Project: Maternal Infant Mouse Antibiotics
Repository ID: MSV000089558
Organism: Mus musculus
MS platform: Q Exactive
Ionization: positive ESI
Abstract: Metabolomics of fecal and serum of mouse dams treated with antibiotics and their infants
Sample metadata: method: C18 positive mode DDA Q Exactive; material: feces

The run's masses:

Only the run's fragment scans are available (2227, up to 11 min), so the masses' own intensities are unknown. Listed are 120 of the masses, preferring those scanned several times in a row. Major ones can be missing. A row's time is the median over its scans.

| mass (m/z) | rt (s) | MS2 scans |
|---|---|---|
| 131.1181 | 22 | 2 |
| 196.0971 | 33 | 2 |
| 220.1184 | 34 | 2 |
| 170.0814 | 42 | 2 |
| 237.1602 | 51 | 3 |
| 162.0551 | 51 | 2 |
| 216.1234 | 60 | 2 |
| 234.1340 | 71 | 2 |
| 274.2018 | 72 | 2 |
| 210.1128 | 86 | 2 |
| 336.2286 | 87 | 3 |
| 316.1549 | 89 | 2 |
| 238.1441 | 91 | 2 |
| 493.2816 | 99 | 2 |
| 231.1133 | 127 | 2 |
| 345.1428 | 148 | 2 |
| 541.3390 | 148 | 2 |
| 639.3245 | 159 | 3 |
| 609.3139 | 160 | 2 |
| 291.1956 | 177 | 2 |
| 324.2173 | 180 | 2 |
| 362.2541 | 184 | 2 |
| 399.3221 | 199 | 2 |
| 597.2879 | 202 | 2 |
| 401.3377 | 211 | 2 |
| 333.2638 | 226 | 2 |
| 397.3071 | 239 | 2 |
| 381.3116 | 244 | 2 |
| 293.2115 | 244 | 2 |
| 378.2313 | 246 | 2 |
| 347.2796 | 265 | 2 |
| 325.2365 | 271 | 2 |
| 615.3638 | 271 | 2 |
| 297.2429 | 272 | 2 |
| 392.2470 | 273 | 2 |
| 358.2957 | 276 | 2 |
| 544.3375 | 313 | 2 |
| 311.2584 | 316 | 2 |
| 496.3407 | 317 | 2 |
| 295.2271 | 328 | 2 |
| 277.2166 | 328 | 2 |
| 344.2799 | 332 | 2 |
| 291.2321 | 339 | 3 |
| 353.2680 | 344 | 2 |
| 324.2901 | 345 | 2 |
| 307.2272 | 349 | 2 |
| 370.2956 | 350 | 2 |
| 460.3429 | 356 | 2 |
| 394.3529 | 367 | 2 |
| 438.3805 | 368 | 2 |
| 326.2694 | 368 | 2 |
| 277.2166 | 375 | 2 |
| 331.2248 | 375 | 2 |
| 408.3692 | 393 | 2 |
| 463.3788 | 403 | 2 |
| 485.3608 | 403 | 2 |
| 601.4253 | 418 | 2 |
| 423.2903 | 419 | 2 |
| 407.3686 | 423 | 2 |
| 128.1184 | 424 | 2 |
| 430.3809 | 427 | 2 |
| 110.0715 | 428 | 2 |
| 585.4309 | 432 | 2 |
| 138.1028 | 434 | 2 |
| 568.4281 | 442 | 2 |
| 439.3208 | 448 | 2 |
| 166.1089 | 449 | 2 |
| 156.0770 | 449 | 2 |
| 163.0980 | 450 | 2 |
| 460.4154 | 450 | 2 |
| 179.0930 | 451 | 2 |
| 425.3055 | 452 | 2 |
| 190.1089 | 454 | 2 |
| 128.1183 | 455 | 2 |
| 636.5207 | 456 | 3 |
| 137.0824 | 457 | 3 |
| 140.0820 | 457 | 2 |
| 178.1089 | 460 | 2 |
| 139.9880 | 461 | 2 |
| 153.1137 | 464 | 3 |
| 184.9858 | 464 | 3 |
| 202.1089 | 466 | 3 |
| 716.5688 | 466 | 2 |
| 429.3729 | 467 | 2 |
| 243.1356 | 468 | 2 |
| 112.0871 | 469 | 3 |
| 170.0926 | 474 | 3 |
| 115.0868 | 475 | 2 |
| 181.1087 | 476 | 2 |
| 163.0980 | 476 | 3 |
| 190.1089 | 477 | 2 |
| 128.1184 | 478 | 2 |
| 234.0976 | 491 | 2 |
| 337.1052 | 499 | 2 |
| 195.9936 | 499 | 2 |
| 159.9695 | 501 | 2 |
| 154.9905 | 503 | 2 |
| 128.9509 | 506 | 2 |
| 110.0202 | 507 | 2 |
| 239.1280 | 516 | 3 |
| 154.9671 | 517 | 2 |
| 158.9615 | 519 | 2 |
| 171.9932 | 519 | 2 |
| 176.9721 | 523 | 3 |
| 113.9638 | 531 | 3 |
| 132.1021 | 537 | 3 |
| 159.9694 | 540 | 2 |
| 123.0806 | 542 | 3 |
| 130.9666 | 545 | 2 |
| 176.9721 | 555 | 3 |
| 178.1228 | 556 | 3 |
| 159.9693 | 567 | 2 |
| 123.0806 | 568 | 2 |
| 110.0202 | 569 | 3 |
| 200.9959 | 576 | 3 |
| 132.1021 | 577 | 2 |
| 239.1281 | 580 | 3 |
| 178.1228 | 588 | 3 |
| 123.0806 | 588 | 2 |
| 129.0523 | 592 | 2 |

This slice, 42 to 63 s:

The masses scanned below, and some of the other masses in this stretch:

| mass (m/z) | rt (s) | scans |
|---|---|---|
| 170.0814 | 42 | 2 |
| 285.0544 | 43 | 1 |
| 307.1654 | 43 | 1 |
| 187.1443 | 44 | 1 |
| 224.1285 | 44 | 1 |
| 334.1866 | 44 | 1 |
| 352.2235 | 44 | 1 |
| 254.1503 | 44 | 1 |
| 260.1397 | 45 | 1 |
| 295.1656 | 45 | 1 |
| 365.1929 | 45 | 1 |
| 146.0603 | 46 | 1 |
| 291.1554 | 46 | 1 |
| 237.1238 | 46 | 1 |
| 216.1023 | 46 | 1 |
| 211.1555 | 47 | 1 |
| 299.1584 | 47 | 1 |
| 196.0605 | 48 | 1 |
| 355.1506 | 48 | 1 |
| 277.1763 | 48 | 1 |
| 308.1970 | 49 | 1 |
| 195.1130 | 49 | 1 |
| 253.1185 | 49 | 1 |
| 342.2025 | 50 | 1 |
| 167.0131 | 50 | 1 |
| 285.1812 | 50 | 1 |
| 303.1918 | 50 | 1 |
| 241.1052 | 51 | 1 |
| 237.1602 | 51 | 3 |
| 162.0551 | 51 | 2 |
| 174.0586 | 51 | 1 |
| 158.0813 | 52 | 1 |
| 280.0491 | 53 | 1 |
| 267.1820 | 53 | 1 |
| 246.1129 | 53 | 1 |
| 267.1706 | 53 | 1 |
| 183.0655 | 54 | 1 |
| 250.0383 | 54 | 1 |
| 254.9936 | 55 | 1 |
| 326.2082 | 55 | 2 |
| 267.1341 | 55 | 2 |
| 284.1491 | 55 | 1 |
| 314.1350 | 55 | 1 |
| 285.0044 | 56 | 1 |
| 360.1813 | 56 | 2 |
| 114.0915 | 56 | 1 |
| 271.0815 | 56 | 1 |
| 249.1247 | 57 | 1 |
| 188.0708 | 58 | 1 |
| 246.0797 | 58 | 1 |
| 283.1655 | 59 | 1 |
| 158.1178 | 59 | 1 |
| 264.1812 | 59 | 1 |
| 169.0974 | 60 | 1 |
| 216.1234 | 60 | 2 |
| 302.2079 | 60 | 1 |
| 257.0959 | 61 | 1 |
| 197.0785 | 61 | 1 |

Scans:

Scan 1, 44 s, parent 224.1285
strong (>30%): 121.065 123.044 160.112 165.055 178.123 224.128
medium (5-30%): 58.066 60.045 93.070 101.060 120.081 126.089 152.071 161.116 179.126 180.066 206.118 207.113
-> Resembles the [M+H]+ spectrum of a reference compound (CC(O)CNC(Cc1ccc(O)cc1)C(=O)O, m/z 240.1230); the precursor differs by -O. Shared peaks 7, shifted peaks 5. Formula C12H17NO3, [M+H]+. Treat the relationship as a lead only.
Assigned peaks: 58.066 = C3H8N+ | 120.081 = C8H10N+ | 121.065 = C8H9O+ | 123.044 = C7H7O2+ | 160.112 = C11H14N+ (CH2O2 + H2O lost) | 165.055 = C9H9O3+ (C3H9N lost) | 178.123 = C11H16NO+ (CH2O2 lost) | 206.118 = C12H16NO2+ (H2O lost) | 224.128 = C12H18NO3+ (precursor)

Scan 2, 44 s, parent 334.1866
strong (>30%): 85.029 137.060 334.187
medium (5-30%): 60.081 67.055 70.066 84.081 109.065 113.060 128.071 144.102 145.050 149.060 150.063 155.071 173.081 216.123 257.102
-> Probably CAR 8:1;O3, C15H27NO7, as [M+H]+.
Assigned peaks: 60.081 = C3H10N+ | 67.055 = C5H7+ | 70.066 = C4H8N+ | 84.081 = C5H10N+ | 85.029 = C4H5O2+ | 109.065 = C7H9O+ | 113.060 = C6H9O2+ | 128.071 = C6H10NO2+ | 137.060 = C8H9O2+ | 144.102 = C7H14NO2+ | 145.050 = C6H9O4+ | 149.060 = C9H9O2+ | 155.071 = C8H11O3+ | 173.081 = C8H13O4+ | 216.123 = C10H18NO4+ | 257.102 = C12H17O6+ | 334.187 = C15H28NO7+ (precursor)

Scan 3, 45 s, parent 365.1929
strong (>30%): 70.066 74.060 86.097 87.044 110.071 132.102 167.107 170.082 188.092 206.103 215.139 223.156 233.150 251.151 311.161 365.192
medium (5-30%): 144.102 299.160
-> Likely formula C15H28N2O8 ([M+H]+, ion C15H29N2O8+).
Assigned peaks: 70.066 = C4H8N+ | 74.060 = C3H8NO+ | 86.097 = C5H12N+ | 87.044 = C4H7O2+ | 132.102 = C6H14NO2+ | 144.102 = C7H14NO2+ | 167.107 = C10H15O2+ | 170.082 = C8H12NO3+ | 188.092 = C8H14NO4+ | 206.103 = C8H16NO5+ | 215.139 = C10H19N2O3+ | 233.150 = C10H21N2O4+ | 299.160 = C14H23N2O5+ | 311.161 = C15H23N2O5+ (3 H2O lost) | 365.192 = C15H29N2O8+ (precursor)

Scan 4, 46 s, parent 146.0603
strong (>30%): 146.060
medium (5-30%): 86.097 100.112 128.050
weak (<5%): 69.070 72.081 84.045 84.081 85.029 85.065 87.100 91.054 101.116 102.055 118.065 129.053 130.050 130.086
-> Ion formula C9H8NO+; adduct and structure open. May be an in-source fragment.

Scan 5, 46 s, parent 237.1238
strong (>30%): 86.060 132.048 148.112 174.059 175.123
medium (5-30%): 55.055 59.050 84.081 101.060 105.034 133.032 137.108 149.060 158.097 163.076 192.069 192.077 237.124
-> Ion formula probably C12H17N2O3+.
Assigned peaks: 55.055 = C4H7+ | 59.050 = C3H7O+ | 84.081 = C5H10N+ | 86.060 = C4H8NO+ | 101.060 = C5H9O2+ | 105.034 = C7H5O+ | 137.108 = C8H13N2+ | 148.112 = C10H14N+ (C2H3NO3 lost) | 149.060 = C9H9O2+ (C3H8N2O lost) | 158.097 = C11H12N+ (CH5NO3 lost) | 163.076 = C10H11O2+ (C2H6N2O lost) | 175.123 = C11H15N2+ (CH2O3 lost) | 237.124 = C12H17N2O3+ (precursor)

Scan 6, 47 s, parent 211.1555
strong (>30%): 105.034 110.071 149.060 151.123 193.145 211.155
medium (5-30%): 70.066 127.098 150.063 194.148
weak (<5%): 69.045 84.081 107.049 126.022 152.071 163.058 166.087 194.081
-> Ion formula probably C10H19N4O+.
Assigned peaks: 69.045 = C3H5N2+ | 70.066 = C4H8N+ | 105.034 = C7H5O+ | 110.071 = C5H8N3+ | 127.098 = C5H11N4+ (C5H8O lost) | 151.123 = C9H15N2+ (CH4N2O lost) | 193.145 = C10H17N4+ (H2O lost) | 211.155 = C10H19N4O+ (precursor)

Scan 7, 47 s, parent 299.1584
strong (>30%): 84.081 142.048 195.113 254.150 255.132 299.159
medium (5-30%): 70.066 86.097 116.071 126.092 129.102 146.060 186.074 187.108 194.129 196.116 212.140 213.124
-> Likely formula C12H24N2O5 ([M+Na]+, ion C12H24N2NaO5+). Another ion of the same compound would help confirm this.
Assigned peaks: 70.066 = C4H8N+ | 84.081 = C5H10N+ | 86.097 = C5H12N+ | 116.071 = C5H10NO2+ | 126.092 = C7H12NO+ | 129.102 = C6H13N2O+ | 142.048 = C4H9NNaO3+ | 146.060 = C9H8NO+ | 186.074 = C6H13NNaO4+ | 187.108 = C8H15N2O3+ | 195.113 = C10H15N2O2+ | 213.124 = C10H17N2O3+ | 255.132 = C10H20N2NaO4+ (C2H4O lost) | 299.159 = C12H24N2NaO5+ (precursor)

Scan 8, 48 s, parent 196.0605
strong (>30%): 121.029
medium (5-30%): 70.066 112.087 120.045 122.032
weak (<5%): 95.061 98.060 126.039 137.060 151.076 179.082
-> Likely formula C9H9NO4 ([M+H]+, ion C9H10NO4+).
Assigned peaks: 120.045 = C7H6NO+ (C2H4O3 lost) | 121.029 = C7H5O2+ (C2H5NO2 lost)

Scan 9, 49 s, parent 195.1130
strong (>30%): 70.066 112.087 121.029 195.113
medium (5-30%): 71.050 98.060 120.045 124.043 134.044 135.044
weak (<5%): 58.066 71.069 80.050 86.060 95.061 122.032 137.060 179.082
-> Ion formula C10H15N2O2+; adduct and structure open.
Assigned peaks: 70.066 = C4H8N+ | 71.050 = C4H7O+ | 86.060 = C4H8NO+ | 98.060 = C5H8NO+ (C5H7NO lost) | 120.045 = C7H6NO+ (C3H9NO lost) | 121.029 = C7H5O2+ (C3H10N2 lost) | 135.044 = C8H7O2+ (C2H8N2 lost) | 195.113 = C10H15N2O2+ (precursor)

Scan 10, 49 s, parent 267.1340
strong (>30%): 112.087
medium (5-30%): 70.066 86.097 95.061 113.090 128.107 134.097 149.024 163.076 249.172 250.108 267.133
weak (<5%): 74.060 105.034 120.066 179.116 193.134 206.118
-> Ion formula C13H19N2O4+; adduct and structure open. This scan alone may not settle the call.
Assigned peaks: 70.066 = C4H8N+ | 74.060 = C3H8NO+ | 86.097 = C5H12N+ | 95.061 = C5H7N2+ | 105.034 = C7H5O+ | 120.066 = C4H10NO3+ | 128.107 = C7H14NO+ | 134.097 = C9H12N+ | 149.024 = C8H5O3+ | 163.076 = C10H11O2+ | 193.134 = C11H17N2O+ (C2H2O3 lost) | 206.118 = C12H16NO2+ (CH3NO2 lost) | 250.108 = C13H16NO4+ (NH3 lost) | 267.133 = C13H19N2O4+ (precursor)
Chance of each structure for C13H18N2O4 [M+H]+: 2-(4-aminobutanoylamino)-3-(4-hydroxyphenyl)propanoic acid, NCCCC(=O)NC(Cc1ccc(O)cc1)C(=O)O 19% | H-Thr-Phe-OH, CC(O)C(N)C(=O)NC(Cc1ccccc1)C(=O)O 3% | something else 78%

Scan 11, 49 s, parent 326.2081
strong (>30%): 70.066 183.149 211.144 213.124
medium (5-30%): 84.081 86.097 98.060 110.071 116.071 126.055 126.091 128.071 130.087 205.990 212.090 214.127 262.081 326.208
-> [M+H]+ of C16H27N3O4; a weak lead is Ile-Pro-Pro, CCC(C)C(N)C(=O)N1CCCC1C(=O)N1CCCC1C(=O)O or something close to it.
Assigned peaks: 70.066 = C4H8N+ | 84.081 = C5H10N+ | 86.097 = C5H12N+ | 98.060 = C5H8NO+ | 110.071 = C5H8N3+ | 116.071 = C5H10NO2+ | 126.055 = C6H8NO2+ | 126.091 = C7H12NO+ | 128.071 = C6H10NO2+ | 130.087 = C6H12NO2+ | 183.149 = C10H19N2O+ | 211.144 = C11H19N2O2+ | 213.124 = C10H17N2O3+ | 326.208 = C16H28N3O4+ (precursor)

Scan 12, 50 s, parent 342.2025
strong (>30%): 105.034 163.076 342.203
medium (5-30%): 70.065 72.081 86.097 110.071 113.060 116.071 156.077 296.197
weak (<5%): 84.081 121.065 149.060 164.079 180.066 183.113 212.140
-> Ion formula C16H28N3O5+; adduct and structure open.
Assigned peaks: 70.065 = C4H8N+ | 72.081 = C4H10N+ | 84.081 = C5H10N+ | 86.097 = C5H12N+ | 105.034 = C7H5O+ | 110.071 = C5H8N3+ | 113.060 = C6H9O2+ | 116.071 = C5H10NO2+ | 149.060 = C9H9O2+ | 156.077 = C6H10N3O2+ | 163.076 = C10H11O2+ | 183.113 = C9H15N2O2+ | 296.197 = C15H26N3O3+ (CH2O2 lost) | 342.203 = C16H28N3O5+ (precursor)

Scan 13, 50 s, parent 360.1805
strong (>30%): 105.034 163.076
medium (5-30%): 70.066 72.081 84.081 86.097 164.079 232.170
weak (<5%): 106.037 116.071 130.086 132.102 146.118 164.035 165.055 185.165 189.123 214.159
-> Tentatively Di(propylene glycol) dibenzoate, CC(COCC(C)OC(=O)c1ccccc1)OC(=O)c1ccccc1 (C20H22O5, [M+NH4]+). Class: Benzene and substituted derivatives.
Assigned peaks: 105.034 = C7H5O+ | 163.076 = C10H11O2+ | 164.035 = C8H6NO3+ | 232.170 = C15H22NO+
Chance of each structure for C20H22O5 [M+NH4]+: Di(propylene glycol) dibenzoate, CC(COCC(C)OC(=O)c1ccccc1)OC(=O)c1ccccc1 58% | 2-(2-benzoyloxypropoxy)propyl benzoate, CC(COC(=O)c1ccccc1)OCC(C)OC(=O)c1ccccc1 14% | 2-(1-benzoyloxypropan-2-yloxy)propyl benzoate, CC(COC(=O)c1ccccc1)OC(C)COC(=O)c1ccccc1 6% | 3-(3-benzoyloxypropoxy)propyl benzoate, O=C(OCCCOCCCOC(=O)c1ccccc1)c1ccccc1 4% | something else 18%

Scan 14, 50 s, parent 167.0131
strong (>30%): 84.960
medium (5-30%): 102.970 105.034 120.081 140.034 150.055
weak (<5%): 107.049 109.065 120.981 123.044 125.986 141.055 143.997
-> Reads as calcium adduct ion (CaC5H7N2O2+).

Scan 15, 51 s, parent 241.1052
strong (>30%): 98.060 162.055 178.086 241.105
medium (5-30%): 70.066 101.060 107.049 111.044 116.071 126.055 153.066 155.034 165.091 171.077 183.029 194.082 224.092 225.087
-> Small ions: 171.077 C7H11N2O3+, 155.034 C7H7O4+, 116.071 C5H10NO2+, 107.049 C7H7O+, 101.060 C5H9O2+, 98.060 C5H8NO+, 70.066 C4H8N+. Possible markers: 70.066 (proline immonium).

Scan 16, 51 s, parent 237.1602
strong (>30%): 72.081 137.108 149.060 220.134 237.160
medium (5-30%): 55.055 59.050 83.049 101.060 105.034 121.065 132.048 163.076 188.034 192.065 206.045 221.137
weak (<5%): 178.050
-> Likely formula C13H20N2O2 ([M+H]+, ion C13H21N2O2+).
Assigned peaks: 55.055 = C4H7+ | 59.050 = C3H7O+ | 72.081 = C4H10N+ | 83.049 = C5H7O+ | 101.060 = C5H9O2+ | 105.034 = C7H5O+ | 121.065 = C8H9O+ | 137.108 = C8H13N2+ | 149.060 = C9H9O2+ (C4H12N2 lost) | 163.076 = C10H11O2+ (C3H10N2 lost) | 220.134 = C13H18NO2+ (NH3 lost) | 237.160 = C13H21N2O2+ (precursor)
Chance of each structure for C13H20N2O2 [M+H]+: N-(4-aminobutyl)-3-(4-hydroxyphenyl)propanimidic acid, NCCCCNC(=O)CCc1ccc(O)cc1 23% | N-(4-aminobutyl)-3-(2-hydroxyphenyl)propanamide, NCCCCNC(=O)CCc1ccccc1O 12% | something else 65%

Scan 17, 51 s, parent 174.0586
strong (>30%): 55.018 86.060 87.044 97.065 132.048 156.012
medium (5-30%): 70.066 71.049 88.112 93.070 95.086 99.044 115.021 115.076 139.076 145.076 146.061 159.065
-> Ion formula probably C7H12NO2S+.
Assigned peaks: 55.018 = C3H3O+ | 70.066 = C4H8N+ | 71.049 = C4H7O+ | 86.060 = C4H8NO+ (C3H4OS lost) | 87.044 = C4H7O2+ (C3H5NS lost) | 93.070 = C7H9+ (H3NO2S lost) | 95.086 = C7H11+ (HNO2S lost) | 97.065 = C6H9O+ (CH3NOS lost) | 99.044 = C5H7O2+ (C2H5NS lost) | 115.021 = C5H7OS+ (C2H5NO lost) | 115.076 = C6H11O2+ (CHNS lost) | 132.048 = C5H10NOS+ (C2H2O lost)
Chance of each structure: 3-(2-acetamidoethylsulfanyl)propanoic acid, CC(=O)NCCSCCC(=O)O as [M+H-H2O]+ 28% | S-(2-acetamidoethyl) prop-2-enethioate, C=CC(=O)SCCNC(C)=O as [M+H]+ 10% | CC(=O)NCCSC(=O)C(C)O as [M+H-H2O]+ (in silico) 3% | something else 59%

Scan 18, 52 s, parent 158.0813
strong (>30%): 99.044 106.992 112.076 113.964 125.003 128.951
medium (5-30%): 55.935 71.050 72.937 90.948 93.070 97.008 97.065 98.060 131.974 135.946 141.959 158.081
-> Likely formula C7H11NO3 ([M+H]+, ion C7H12NO3+). Some main peaks are unassigned, so the spectrum may be mixed.

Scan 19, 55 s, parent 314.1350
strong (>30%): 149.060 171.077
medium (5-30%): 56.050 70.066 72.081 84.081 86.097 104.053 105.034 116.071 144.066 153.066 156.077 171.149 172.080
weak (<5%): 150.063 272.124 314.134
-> C13H20N3O6+ fits the precursor's mass; [M+H]+ of C13H19N3O6. Structure not assigned.
Assigned peaks: 56.050 = C3H6N+ | 70.066 = C4H8N+ | 72.081 = C4H10N+ | 84.081 = C5H10N+ | 86.097 = C5H12N+ | 105.034 = C7H5O+ | 116.071 = C5H10NO2+ | 144.066 = C6H10NO3+ | 149.060 = C9H9O2+ | 153.066 = C7H9N2O2+ | 156.077 = C6H10N3O2+ | 171.077 = C7H11N2O3+ | 272.124 = C11H18N3O5+ (C2H2O lost) | 314.134 = C13H20N3O6+ (precursor)

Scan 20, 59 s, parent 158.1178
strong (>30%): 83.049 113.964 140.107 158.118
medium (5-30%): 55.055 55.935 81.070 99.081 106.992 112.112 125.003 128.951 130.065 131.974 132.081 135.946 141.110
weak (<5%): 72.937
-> Ion formula C8H16NO2+; adduct and structure open.
Assigned peaks: 55.055 = C4H7+ | 81.070 = C6H9+ (C2H7NO2 lost) | 83.049 = C5H7O+ (C3H9NO lost) | 99.081 = C6H11O+ (C2H5NO lost) | 112.112 = C7H14N+ (CH2O2 lost) | 140.107 = C8H14NO+ (H2O lost) | 158.118 = C8H16NO2+ (precursor)

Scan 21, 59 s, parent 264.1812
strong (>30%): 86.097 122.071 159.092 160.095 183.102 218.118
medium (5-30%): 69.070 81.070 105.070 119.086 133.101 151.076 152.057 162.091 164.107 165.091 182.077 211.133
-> Small ions: 159.092 C10H11N2+, 122.071 C6H8N3+, 86.097 C5H12N+, 69.070 C5H9+. Possible markers: 159.092 (tryptophan immonium), 86.097 (leucine or isoleucine immonium).

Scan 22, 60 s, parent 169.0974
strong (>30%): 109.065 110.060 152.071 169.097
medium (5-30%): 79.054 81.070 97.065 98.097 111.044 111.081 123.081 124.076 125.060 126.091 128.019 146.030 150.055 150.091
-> Ion formula C8H13N2O2+; adduct and structure open.
Assigned peaks: 79.054 = C6H7+ (C2H6N2O2 lost) | 81.070 = C6H9+ (C2H4N2O2 lost) | 97.065 = C6H9O+ (C2H4N2O lost) | 98.097 = C6H12N+ (C2HNO2 lost) | 109.065 = C7H9O+ (CH4N2O lost) | 110.060 = C6H8NO+ (C2H5NO lost) | 111.044 = C6H7O2+ (C2H6N2 lost) | 111.081 = C7H11O+ (CH2N2O lost) | 124.076 = C7H10NO+ (CH3NO lost) | 125.060 = C7H9O2+ (CH4N2 lost) | 126.091 = C7H12NO+ (HNCO lost) | 152.071 = C8H10NO2+ (NH3 lost) | 169.097 = C8H13N2O2+ (precursor)

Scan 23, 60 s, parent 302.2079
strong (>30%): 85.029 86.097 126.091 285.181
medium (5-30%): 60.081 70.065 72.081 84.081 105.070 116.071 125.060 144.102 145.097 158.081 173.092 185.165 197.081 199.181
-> Ion formula probably C14H28N3O4+.
Assigned peaks: 60.081 = C3H10N+ | 70.065 = C4H8N+ | 72.081 = C4H10N+ | 84.081 = C5H10N+ | 85.029 = C4H5O2+ | 86.097 = C5H12N+ | 105.070 = C8H9+ | 116.071 = C5H10NO2+ | 125.060 = C7H9O2+ | 126.091 = C7H12NO+ | 144.102 = C7H14NO2+ | 145.097 = C6H13N2O2+ | 158.081 = C7H12NO3+ | 173.092 = C7H13N2O3+ | 185.165 = C10H21N2O+ | 199.181 = C11H23N2O+ | 285.181 = C14H25N2O4+ (NH3 lost)
Chance of each structure for C14H27N3O4 [M+H]+: Leu-Val-Ala, CC(C)CC(N)C(=O)NC(C(=O)NC(C)C(=O)O)C(C)C 12% | Leu-Gly-Ile, CCC(C)C(NC(=O)CNC(=O)C(N)CC(C)C)C(=O)O 8% | Leu-Ile-Gly, CCC(C)C(NC(=O)C(N)CC(C)C)C(=O)NCC(=O)O 6% | Ile-Gly-Ile, CCC(C)C(N)C(=O)NCC(=O)NC(C(=O)O)C(C)CC 4% | something else 70%

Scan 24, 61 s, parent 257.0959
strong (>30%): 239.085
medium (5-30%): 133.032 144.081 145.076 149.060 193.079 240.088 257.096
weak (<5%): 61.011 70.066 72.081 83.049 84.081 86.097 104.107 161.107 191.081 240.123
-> Ion formula C11H17N2O3S+; adduct and structure open.
Assigned peaks: 61.011 = C2H5S+ | 70.066 = C4H8N+ | 104.107 = C5H14NO+ | 133.032 = C5H9O2S+ | 144.081 = C10H10N+ | 145.076 = C9H9N2+ | 149.060 = C9H9O2+ | 191.081 = C10H11N2O2+ | 193.079 = C10H13N2S+ (CH2O2 + H2O lost) | 239.085 = C11H15N2O2S+ (H2O lost) | 257.096 = C11H17N2O3S+ (precursor)

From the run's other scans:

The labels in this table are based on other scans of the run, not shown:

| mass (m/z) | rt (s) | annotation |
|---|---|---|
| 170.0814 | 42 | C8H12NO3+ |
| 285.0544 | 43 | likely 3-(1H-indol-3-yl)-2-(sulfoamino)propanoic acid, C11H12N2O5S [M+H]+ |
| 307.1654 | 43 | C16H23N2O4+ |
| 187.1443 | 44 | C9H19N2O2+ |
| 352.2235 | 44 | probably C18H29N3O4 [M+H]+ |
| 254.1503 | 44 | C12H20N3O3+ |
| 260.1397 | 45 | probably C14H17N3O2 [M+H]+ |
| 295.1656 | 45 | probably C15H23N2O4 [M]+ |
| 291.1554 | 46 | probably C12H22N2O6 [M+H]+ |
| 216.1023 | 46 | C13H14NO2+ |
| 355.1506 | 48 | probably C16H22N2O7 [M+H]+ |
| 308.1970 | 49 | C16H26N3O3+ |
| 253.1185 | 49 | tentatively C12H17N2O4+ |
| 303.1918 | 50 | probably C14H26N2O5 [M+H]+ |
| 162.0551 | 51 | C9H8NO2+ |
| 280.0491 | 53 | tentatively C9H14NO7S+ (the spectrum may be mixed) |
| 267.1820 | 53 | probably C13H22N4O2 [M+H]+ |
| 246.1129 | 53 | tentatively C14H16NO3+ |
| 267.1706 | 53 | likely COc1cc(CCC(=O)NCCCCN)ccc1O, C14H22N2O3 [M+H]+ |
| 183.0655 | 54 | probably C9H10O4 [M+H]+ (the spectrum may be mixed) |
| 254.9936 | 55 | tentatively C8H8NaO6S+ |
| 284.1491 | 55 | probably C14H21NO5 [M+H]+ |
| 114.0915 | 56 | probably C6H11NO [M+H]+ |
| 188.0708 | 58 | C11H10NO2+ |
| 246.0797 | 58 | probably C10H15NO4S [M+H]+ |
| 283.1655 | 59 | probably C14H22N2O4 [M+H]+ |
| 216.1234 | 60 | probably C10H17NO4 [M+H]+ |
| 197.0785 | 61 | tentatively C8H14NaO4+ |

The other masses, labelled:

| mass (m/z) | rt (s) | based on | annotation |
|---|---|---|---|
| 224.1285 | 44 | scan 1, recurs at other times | probably C12H17NO3 [M+H]+ (perhaps background, or a peak's tail) |
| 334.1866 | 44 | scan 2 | likely CAR 8:1;O3, C15H27NO7 [M+H]+ |
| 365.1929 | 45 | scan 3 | probably C15H28N2O8 [M+H]+ |
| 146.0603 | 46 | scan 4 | probably C9H8NO+ |
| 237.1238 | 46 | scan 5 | tentatively C12H17N2O3+ |
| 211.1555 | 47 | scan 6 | tentatively C10H19N4O+ |
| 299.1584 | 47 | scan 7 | probably C12H24N2O5 [M+Na]+ |
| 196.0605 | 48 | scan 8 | probably C9H9NO4 [M+H]+ |
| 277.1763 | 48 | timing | probably [M+H]+ of the molecule that gives 299.1584 (C12H24N2O5) |
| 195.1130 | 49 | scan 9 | C10H15N2O2+ |
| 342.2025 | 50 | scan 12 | C16H28N3O5+ |
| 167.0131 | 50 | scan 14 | probably a calcium adduct ion |
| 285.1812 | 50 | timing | probably [M+H-H2O]+ of the molecule that gives 303.1918 (C14H26N2O5) |
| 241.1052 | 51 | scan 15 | no label |
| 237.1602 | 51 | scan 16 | probably C13H20N2O2 [M+H]+ |
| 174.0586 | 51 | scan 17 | tentatively C7H12NO2S+ |
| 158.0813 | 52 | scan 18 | probably C7H11NO3 [M+H]+ (the spectrum may be mixed) |
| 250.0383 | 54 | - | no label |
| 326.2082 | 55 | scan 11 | tentatively Ile-Pro-Pro or an isomer, C16H27N3O4 [M+H]+ |
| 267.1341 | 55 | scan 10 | probably C13H19N2O4+ |
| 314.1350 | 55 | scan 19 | probably C13H19N3O6 [M+H]+ |
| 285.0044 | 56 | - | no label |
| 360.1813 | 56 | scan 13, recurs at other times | tentatively Di(propylene glycol) dibenzoate, C20H22O5 [M+NH4]+, usually a lab contaminant (perhaps background, or a peak's tail) |
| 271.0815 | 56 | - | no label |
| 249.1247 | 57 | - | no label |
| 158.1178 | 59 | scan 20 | C8H16NO2+ |
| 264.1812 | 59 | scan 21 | no label |
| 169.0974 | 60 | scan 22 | C8H13N2O2+ |
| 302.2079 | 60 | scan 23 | tentatively C14H28N3O4+ |
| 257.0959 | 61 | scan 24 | C11H17N2O3S+ |

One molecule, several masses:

- At 47 s, 2 masses probably come from one molecule, C12H24N2O5: 299.1584 [M+Na]+ and 277.1763 [M+H]+.
- At 50 s, 2 masses probably come from one molecule, C14H26N2O5: 303.1918 [M+H]+ and 285.1812 [M+H-H2O]+.